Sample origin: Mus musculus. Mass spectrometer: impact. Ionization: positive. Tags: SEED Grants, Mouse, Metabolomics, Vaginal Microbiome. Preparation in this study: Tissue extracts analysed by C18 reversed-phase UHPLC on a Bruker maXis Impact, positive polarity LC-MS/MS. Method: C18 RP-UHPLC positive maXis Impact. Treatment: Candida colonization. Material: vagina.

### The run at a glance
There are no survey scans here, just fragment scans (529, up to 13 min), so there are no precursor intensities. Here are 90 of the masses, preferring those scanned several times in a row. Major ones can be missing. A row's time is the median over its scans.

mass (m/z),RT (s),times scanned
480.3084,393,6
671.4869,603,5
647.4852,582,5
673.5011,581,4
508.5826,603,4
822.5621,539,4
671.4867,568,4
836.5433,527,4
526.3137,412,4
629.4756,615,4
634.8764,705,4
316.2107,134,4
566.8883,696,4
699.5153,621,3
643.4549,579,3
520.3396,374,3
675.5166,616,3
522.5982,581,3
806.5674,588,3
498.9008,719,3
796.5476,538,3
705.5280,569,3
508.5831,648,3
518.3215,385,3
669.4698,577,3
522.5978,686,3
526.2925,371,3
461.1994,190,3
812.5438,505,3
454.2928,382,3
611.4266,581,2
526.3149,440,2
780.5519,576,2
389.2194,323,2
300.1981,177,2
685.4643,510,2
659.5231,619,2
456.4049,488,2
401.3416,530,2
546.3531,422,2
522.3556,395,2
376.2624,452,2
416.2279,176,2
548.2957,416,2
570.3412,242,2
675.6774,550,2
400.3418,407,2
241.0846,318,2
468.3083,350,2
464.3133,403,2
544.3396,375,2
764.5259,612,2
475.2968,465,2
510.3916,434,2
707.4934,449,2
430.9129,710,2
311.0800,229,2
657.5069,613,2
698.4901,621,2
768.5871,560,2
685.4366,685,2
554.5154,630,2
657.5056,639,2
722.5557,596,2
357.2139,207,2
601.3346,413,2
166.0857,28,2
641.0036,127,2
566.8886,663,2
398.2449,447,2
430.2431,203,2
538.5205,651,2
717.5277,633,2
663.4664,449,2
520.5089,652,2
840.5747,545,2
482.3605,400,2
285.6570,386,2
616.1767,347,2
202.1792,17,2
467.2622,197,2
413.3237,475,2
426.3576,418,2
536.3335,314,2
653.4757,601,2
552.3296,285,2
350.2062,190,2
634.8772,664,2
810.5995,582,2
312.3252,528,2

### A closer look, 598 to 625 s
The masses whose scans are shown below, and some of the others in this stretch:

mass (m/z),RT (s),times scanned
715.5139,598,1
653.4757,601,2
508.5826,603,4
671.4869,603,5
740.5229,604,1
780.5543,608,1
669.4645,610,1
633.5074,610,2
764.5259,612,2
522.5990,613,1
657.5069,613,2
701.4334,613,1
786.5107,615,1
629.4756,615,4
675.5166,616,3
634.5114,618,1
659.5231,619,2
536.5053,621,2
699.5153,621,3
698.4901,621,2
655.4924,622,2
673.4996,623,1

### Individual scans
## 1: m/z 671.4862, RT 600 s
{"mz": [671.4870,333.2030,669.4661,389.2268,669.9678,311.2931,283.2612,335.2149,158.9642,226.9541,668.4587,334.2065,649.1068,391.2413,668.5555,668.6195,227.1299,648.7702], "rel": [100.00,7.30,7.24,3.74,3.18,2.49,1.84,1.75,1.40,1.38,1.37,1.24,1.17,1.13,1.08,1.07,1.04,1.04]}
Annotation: The ion is C39H68NaO7+. A better scan would help confirm this.

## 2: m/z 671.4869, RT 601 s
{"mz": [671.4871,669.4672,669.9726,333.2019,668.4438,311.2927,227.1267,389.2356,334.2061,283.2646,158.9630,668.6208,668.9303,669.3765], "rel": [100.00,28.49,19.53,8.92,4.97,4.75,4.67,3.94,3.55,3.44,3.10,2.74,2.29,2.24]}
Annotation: Ion C39H68NaO7+, likely [M+Na]+ of C39H68O7; structure open.

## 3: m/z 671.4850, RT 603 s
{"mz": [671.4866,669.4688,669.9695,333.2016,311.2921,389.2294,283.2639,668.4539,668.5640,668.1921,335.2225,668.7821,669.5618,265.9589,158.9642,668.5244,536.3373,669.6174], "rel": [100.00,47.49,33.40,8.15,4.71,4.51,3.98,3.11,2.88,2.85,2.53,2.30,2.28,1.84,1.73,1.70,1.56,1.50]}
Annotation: Ion C39H68NaO7+, likely [M+Na]+ of C39H68O7; structure open.

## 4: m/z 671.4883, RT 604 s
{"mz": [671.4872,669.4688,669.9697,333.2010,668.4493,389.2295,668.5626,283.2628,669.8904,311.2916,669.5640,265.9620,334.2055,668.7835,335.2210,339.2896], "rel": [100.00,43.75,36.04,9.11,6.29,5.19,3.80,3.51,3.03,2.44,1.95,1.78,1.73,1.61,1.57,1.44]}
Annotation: Ion C39H68NaO7+, likely [M+Na]+ of C39H68O7; structure open.

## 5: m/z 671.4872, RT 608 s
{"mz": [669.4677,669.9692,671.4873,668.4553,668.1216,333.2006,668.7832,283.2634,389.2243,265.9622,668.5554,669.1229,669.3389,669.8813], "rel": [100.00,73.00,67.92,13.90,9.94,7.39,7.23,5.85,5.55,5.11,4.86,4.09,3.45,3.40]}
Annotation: Ion C39H68NaO7+, likely [M+Na]+ of C39H68O7; structure open.

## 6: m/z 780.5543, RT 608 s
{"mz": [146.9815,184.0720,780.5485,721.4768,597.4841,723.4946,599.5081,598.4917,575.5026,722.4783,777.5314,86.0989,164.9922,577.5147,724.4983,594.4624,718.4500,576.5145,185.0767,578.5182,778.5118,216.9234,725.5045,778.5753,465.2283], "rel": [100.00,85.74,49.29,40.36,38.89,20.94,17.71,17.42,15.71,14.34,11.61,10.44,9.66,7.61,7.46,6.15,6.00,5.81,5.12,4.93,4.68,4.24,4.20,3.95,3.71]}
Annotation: Tentatively the lipid PC 34:2 (C42H80NO8P, [M+Na]+). Confidence 0.50.
Fragment ions: 780.5485 = C42H80NNaO8P+ (precursor) | 723.4946 = C39H73NaO8P+ (C3H7N lost) | 721.4768 = C39H71NaO8P+ (C3H9N lost) | 598.4917 = C33H70NNaO4P+ (C9H10O4 lost) | 577.5147 = C35H70NaO4+ | 576.5145 = C40H66NO+ | 164.9922 = C2H7NaO5P+ | 146.9815 = C2H5NaO4P+

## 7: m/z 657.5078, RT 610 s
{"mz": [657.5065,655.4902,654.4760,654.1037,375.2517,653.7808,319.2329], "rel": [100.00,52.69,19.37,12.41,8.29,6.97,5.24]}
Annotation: The ion is C39H70NaO6+.

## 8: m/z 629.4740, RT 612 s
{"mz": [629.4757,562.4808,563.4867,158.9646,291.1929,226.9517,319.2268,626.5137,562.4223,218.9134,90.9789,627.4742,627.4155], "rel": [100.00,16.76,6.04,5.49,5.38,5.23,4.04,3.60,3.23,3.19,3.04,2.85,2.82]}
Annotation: Tentative composition C37H66NaO6+. A better scan would help confirm this.

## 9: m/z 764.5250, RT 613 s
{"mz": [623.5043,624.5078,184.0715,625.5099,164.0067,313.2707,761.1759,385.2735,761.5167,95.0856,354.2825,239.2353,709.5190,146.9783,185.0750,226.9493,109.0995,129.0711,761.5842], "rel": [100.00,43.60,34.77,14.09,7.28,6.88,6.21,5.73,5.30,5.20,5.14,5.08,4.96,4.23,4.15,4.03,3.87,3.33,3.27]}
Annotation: The ion is C43H75NO8P+. Confidence 0.96. Class: Glycerophospholipids. A better scan would help confirm this.
Fragment ions: 709.5190 = C41H74O7P+ (C2HNO lost) | 623.5043 = C41H67O4+ (C2H8NO4P lost) | 385.2735 = C25H37O3+ | 95.0856 = C7H11+

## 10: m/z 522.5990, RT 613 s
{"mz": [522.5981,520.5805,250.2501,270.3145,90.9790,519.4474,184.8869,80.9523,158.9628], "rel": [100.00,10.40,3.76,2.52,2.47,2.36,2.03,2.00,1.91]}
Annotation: Tentative composition C36H76N+. A better scan would help confirm this.

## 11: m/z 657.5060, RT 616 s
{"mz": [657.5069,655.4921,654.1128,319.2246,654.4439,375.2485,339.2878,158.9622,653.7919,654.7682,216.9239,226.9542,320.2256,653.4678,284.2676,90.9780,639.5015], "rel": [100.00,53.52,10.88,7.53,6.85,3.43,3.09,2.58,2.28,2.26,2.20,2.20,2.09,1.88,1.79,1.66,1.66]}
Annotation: The ion is C39H70NaO6+.

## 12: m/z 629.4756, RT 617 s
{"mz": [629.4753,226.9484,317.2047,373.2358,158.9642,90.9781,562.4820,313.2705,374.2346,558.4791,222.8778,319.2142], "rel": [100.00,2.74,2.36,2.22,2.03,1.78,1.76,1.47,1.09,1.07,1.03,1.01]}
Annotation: Tentative composition C37H66NaO6+. A better scan would help confirm this.

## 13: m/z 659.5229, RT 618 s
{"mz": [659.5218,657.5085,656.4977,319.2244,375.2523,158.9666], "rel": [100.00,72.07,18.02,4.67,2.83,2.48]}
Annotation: The ion is C39H72NaO6+.

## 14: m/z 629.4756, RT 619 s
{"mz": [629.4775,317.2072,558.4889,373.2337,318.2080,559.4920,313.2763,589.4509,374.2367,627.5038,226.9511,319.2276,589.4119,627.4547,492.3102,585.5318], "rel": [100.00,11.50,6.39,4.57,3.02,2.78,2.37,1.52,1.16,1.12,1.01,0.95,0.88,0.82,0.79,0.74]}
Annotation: Tentative composition C37H66NaO6+. A better scan would help confirm this.

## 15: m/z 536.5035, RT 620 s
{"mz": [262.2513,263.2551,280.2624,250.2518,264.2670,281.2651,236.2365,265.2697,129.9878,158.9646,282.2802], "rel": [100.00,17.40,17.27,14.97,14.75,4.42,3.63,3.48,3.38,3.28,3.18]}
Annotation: The ion is C34H66NO3+. This ion alone may not settle the call.

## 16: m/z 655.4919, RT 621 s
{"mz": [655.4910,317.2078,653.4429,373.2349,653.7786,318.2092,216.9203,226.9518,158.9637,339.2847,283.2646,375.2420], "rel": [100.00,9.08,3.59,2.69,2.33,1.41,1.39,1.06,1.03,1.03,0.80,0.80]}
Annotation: Tentative composition C39H68NaO6+.

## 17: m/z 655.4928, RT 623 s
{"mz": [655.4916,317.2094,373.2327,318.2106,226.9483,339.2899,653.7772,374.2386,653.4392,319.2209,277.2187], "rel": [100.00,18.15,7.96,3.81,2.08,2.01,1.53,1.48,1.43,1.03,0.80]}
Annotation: Tentative composition C39H68NaO6+.
Fragment ions: 655.4916 = C39H68NaO6+ (precursor) | 339.2899 = C21H39O3+ | 317.2094 = C18H30NaO3+

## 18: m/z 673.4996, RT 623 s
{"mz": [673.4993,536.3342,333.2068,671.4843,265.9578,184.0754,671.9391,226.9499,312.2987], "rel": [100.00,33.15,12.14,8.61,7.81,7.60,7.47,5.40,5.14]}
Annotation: Tentative composition C39H70NaO7+. This ion alone may not settle the call.

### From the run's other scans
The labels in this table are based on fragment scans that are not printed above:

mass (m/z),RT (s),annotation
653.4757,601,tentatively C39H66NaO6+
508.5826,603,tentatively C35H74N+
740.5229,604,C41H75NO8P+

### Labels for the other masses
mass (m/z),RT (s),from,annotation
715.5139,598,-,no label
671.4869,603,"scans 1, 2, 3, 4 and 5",probably C39H68O7 [M+Na]+
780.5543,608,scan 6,"tentatively PC 34:2, C42H80NO8P [M+Na]+"
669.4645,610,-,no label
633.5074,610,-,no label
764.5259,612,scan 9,probably C43H75NO8P+
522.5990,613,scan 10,tentatively C36H76N+
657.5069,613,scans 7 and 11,probably C39H70NaO6+
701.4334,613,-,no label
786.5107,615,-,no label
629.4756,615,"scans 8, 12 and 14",tentatively C37H66NaO6+
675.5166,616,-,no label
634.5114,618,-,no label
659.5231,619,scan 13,probably C39H72NaO6+
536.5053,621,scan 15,probably C34H66NO3+
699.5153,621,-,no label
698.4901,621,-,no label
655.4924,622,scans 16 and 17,tentatively C39H68NaO6+
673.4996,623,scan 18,tentatively C39H70NaO7+